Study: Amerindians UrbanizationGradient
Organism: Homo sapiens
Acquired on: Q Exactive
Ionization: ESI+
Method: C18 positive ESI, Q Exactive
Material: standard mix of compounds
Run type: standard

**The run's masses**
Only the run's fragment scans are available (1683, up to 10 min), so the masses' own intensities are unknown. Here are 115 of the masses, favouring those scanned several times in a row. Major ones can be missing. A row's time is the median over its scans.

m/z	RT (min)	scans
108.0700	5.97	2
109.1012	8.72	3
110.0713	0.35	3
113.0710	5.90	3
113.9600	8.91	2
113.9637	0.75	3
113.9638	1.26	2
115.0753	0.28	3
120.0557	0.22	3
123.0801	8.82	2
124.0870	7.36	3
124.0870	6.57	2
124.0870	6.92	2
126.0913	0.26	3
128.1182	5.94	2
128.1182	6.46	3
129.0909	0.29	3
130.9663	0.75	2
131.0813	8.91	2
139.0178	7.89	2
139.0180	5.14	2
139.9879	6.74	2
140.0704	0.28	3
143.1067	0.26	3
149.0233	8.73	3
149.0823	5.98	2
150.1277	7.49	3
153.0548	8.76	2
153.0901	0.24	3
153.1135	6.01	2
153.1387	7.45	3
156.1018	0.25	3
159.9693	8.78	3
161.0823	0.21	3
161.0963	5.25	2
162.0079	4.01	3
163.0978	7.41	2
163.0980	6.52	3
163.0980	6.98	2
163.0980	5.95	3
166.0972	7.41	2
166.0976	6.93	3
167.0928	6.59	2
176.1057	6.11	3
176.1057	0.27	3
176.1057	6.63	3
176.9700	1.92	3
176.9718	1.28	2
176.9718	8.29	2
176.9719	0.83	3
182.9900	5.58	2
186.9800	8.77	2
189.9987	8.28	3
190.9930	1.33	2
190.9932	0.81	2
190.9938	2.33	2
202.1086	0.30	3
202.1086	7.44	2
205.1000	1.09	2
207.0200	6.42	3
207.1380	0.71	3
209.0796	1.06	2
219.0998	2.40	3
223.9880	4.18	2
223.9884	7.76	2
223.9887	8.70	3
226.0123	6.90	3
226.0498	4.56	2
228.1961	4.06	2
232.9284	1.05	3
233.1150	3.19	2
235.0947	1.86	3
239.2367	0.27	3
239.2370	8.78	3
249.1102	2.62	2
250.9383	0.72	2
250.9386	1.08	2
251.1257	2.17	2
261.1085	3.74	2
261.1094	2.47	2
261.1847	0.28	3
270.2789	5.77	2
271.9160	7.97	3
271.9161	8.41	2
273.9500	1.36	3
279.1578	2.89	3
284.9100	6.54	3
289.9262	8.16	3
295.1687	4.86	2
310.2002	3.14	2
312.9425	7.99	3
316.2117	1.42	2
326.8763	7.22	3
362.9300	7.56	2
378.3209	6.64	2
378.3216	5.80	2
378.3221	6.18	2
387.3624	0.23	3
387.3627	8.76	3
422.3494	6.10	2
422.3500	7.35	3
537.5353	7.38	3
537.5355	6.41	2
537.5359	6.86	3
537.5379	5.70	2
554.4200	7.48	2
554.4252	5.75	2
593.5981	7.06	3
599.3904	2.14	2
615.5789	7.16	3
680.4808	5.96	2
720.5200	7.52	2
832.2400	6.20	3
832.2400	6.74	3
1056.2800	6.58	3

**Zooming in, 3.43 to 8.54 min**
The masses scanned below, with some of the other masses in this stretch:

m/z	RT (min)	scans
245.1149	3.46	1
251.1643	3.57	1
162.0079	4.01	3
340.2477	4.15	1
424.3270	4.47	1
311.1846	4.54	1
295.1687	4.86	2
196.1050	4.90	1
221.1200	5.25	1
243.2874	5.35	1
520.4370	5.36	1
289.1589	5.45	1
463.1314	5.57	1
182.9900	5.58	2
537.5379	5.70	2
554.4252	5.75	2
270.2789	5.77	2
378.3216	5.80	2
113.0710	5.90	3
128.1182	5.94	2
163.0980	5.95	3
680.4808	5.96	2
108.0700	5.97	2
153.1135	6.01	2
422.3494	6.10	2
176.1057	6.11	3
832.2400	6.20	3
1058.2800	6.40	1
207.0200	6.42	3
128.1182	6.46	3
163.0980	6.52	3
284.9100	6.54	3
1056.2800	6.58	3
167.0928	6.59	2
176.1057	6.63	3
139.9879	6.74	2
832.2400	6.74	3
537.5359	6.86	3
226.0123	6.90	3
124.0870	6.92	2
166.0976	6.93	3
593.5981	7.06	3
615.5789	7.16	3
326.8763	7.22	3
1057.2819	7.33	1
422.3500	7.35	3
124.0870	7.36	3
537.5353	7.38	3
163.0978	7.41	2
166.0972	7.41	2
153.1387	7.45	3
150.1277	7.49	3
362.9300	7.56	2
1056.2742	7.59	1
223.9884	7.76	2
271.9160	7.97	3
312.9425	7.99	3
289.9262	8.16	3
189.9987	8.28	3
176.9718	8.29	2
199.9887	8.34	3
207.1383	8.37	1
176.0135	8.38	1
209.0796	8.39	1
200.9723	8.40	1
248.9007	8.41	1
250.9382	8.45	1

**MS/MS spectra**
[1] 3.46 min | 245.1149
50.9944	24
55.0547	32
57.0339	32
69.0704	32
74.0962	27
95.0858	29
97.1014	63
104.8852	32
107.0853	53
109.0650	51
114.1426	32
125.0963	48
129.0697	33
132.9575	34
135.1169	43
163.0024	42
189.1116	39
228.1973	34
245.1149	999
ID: Composition C13H18NaO3+; not identified further. Another ion of the same compound would help confirm this.
Peak assignments: 245.1149 precursor; 135.1169 C10H15+; 129.0697 C10H9+; 125.0963 C8H13O+; 109.0650 C7H9O+; 107.0853 C8H11+; 97.1014 C7H13+; 95.0858 C7H11+; 69.0704 C5H9+; 57.0339 C3H5O+; 55.0547 C4H7+

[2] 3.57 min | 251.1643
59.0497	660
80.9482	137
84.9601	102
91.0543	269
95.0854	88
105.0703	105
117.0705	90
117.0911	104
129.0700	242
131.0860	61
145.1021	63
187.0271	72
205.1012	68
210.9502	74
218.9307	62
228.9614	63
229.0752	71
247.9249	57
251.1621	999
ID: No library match. Ranked ion formulas (unconfirmed): C15H23O3+ 0.58. If C15H23O3+: assigned ions: 145.1021 C11H13+, 131.0860 C10H11+, 129.0700 C10H9+, 117.0911 C6H13O2+, 117.0705 C9H9+, 105.0703 C8H9+, 95.0854 C7H11+, 91.0543 C7H7+, 59.0497 C3H7O+.

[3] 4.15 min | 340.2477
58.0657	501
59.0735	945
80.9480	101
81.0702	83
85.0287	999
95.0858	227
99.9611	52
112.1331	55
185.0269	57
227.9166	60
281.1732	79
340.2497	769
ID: Composition C19H34NO4+; not identified further.
Peak assignments: 340.2497 precursor; 95.0858 C7H11+; 85.0287 C4H5O2+; 81.0702 C6H9+; 58.0657 C3H8N+

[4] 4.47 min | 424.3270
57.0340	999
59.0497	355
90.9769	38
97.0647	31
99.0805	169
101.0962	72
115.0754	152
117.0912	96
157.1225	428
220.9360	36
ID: Ion C21H46NO7+, likely [M+NH4]+ of C21H42O7; structure open.
Ranked candidates for C21H42O7 [M+NH4]+: 48% C=CCOCC(C)OCC(C)OCC(C)OCC(C)OCC(C)OCC(C)O; 4% C=CCOC(C)COC(C)COC(C)COC(C)COC(C)COC(C)CO (in silico); 48% something else
Peak assignments: 157.1225 C9H17O2+; 117.0912 C6H13O2+; 115.0754 C6H11O2+; 101.0962 C6H13O+; 99.0805 C6H11O+; 59.0497 C3H7O+; 57.0340 C3H5O+

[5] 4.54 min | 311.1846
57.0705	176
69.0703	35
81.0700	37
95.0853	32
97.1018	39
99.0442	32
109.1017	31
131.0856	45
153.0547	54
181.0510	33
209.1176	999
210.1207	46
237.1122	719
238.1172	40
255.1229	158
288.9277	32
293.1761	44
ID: Tentative composition C17H27O5+.
Peak assignments: 293.1761 C17H25O4+; 255.1229 C13H19O5+; 237.1122 C13H17O4+; 209.1176 C12H17O3+; 153.0547 C8H9O3+; 131.0856 C10H11+; 57.0705 C4H9+

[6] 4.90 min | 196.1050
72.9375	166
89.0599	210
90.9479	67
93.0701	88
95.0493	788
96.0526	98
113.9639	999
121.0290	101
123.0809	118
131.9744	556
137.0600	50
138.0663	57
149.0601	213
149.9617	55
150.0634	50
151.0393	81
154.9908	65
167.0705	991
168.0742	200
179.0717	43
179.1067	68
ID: Ion C11H15O3+, likely [M+H]+ of C11H14O3; structure open. The selected precursor is its M+1 isotope peak.

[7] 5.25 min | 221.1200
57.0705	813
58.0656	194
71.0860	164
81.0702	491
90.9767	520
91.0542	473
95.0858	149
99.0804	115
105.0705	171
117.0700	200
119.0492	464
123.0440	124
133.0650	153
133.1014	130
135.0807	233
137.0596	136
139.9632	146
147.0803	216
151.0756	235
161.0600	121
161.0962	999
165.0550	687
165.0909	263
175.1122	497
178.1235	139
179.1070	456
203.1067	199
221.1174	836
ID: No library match. No confident formula. By mass alone: 71.0860 C5H11+, 57.0705 C4H9+.

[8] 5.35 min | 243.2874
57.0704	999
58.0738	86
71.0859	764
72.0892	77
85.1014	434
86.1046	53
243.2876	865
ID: Composition C16H36N+; not identified further. The selected precursor is its M+1 isotope peak.

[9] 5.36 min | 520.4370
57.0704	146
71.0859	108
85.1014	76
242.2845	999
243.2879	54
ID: Formula only (level 4): ion C32H58NO4+; adduct uncertain.
Peak assignments: 242.2845 C16H36N+; 85.1014 C6H13+; 71.0859 C5H11+; 57.0704 C4H9+

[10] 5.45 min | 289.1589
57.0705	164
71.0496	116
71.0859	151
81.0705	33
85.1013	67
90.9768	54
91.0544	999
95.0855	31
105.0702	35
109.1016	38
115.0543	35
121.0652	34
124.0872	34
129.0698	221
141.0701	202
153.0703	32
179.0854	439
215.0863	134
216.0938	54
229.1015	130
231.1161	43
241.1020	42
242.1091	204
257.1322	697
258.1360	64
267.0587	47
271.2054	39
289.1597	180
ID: Composition C21H21O+; not identified further.
Peak assignments: 289.1597 precursor; 257.1322 C20H17+; 242.1091 C19H14+•; 241.1020 C19H13+; 231.1161 C18H15+; 229.1015 C18H13+; 215.0863 C17H11+; 179.0854 C14H11+; 141.0701 C11H9+; 129.0698 C10H9+; 91.0544 C7H7+; 85.1013 C6H13+; 71.0859 C5H11+; 71.0496 C4H7O+; 57.0705 C4H9+

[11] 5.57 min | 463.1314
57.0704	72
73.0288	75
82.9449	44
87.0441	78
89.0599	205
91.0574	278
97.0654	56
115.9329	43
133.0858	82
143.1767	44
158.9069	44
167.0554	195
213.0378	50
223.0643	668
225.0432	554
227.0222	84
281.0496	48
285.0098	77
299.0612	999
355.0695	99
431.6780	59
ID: Reads as siloxane background ion.

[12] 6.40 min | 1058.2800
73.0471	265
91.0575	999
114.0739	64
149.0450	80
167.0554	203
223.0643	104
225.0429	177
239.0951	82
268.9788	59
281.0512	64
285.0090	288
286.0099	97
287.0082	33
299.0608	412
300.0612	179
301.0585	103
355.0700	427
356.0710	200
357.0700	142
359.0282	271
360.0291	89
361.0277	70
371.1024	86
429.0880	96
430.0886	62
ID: Reads as siloxane background ion.

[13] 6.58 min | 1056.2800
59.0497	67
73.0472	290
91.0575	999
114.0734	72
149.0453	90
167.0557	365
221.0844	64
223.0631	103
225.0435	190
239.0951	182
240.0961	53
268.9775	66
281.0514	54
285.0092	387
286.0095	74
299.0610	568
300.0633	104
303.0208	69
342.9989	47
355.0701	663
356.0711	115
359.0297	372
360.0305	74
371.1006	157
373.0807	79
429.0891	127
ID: Reads as siloxane background ion.

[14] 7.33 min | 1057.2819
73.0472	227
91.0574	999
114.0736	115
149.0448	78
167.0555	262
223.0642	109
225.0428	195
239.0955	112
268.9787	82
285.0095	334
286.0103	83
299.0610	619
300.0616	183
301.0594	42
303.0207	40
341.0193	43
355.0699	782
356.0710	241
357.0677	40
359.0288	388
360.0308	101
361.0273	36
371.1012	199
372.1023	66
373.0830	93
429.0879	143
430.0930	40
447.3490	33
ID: Reads as siloxane background ion.

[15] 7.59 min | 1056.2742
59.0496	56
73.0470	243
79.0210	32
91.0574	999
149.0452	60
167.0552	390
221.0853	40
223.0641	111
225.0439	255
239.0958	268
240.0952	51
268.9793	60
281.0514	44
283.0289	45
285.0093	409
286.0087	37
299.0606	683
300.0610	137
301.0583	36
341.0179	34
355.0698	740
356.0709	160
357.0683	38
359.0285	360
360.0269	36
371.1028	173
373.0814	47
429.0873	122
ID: Reads as siloxane background ion.

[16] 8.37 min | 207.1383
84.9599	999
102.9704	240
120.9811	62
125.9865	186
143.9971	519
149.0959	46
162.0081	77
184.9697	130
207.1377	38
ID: Tentative composition C13H19O2+. A better scan would help confirm this. Some main peaks are unassigned, so the spectrum may be mixed.

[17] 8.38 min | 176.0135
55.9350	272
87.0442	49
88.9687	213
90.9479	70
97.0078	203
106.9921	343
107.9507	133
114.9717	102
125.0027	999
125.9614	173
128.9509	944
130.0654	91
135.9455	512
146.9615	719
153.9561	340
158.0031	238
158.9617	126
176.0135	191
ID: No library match. No confident formula. Mass differences fit H2O to 158.0031, C5H8 to 107.9507.

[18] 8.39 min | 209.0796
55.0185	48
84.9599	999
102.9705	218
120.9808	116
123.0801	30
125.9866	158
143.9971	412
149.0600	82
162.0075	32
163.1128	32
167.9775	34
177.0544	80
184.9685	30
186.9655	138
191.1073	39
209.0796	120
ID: Composition C11H13O4+; not identified further. A better scan would help confirm this. Some main peaks are unassigned, so the spectrum may be mixed.

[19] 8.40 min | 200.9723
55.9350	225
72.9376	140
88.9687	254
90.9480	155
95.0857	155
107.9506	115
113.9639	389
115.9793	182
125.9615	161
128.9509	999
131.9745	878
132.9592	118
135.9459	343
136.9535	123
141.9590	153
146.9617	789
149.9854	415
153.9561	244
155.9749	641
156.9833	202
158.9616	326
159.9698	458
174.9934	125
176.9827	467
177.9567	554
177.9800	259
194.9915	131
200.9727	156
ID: Reads as iron adduct ion (FeC5H7NO4+). A better scan would help confirm this.

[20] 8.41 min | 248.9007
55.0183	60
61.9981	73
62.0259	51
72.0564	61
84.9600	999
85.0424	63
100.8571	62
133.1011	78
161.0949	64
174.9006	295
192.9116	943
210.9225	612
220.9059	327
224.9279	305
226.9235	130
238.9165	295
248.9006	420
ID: Reads as inorganic or metal-containing ion.

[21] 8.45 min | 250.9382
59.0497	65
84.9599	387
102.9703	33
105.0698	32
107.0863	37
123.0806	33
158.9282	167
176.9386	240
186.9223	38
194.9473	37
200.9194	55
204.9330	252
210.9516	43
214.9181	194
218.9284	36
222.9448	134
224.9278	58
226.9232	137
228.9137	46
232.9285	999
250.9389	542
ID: Reads as inorganic or metal-containing ion.

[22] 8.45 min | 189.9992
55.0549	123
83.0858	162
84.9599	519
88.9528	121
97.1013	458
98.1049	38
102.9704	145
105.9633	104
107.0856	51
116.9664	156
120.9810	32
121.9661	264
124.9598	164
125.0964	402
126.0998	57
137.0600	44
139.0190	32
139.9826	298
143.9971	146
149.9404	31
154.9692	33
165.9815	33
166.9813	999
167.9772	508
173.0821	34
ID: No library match. No confident formula.

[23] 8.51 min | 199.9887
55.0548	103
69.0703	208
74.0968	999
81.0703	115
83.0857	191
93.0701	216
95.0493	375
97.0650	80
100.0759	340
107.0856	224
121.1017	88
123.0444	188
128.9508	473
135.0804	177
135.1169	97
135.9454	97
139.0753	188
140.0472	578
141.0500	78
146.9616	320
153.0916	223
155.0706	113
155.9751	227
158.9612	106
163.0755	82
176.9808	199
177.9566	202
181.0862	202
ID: Reads as iron adduct ion (FeC5H8N2O3+). A better scan would help confirm this.

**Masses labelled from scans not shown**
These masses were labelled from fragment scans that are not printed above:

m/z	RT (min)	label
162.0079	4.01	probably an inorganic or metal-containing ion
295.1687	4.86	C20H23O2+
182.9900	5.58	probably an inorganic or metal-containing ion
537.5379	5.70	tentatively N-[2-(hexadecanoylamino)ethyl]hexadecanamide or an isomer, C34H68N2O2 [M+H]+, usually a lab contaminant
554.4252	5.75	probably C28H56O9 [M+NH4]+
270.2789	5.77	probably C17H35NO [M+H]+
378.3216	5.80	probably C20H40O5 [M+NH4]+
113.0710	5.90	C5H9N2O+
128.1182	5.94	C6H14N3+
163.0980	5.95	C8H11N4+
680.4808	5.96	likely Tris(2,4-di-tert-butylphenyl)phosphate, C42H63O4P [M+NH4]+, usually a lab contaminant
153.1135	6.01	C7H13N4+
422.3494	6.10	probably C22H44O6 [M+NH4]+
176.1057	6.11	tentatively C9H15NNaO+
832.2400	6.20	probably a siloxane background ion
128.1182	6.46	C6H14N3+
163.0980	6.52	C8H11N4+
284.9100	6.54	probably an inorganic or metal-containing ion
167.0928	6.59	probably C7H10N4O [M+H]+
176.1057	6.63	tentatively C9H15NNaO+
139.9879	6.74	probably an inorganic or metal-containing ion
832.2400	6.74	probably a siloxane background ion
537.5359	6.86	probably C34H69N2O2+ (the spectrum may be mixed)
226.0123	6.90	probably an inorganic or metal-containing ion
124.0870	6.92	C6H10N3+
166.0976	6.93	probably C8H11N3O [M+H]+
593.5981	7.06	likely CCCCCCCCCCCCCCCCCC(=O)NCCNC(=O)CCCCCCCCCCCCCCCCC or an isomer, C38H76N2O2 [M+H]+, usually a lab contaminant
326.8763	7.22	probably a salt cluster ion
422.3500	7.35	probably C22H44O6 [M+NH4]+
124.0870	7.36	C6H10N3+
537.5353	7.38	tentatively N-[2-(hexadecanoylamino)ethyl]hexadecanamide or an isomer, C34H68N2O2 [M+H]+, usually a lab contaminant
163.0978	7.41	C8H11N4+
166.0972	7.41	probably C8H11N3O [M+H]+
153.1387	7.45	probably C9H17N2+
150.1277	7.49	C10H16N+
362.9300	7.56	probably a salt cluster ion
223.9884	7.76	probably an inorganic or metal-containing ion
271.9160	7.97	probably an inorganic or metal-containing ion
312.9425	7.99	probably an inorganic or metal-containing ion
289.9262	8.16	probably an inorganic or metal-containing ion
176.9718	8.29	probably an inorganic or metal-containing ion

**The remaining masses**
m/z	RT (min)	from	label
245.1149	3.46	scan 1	probably C13H18NaO3+
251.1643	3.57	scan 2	unassigned
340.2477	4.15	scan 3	C19H34NO4+
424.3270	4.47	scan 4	probably C21H42O7 [M+NH4]+
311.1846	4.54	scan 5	tentatively C17H27O5+
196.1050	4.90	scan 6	perhaps an isotope peak of C11H15O3+
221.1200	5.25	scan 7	unassigned
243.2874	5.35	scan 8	perhaps an isotope peak of C16H36N+
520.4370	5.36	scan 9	C32H58NO4+
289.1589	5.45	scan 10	C21H21O+
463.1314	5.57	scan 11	probably a siloxane background ion
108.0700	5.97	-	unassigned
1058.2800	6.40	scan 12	probably a siloxane background ion
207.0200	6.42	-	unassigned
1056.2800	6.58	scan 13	probably a siloxane background ion
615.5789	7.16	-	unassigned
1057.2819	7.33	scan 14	probably a siloxane background ion
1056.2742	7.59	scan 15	probably a siloxane background ion
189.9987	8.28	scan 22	unassigned
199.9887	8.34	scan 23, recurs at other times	probably an iron adduct ion (perhaps background, or a peak's tail)
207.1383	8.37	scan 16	tentatively C13H19O2+ (the spectrum may be mixed)
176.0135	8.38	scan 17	unassigned
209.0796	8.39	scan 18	probably C11H13O4+ (the spectrum may be mixed)
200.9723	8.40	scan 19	probably an iron adduct ion
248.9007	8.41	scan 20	probably an inorganic or metal-containing ion
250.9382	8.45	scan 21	probably an inorganic or metal-containing ion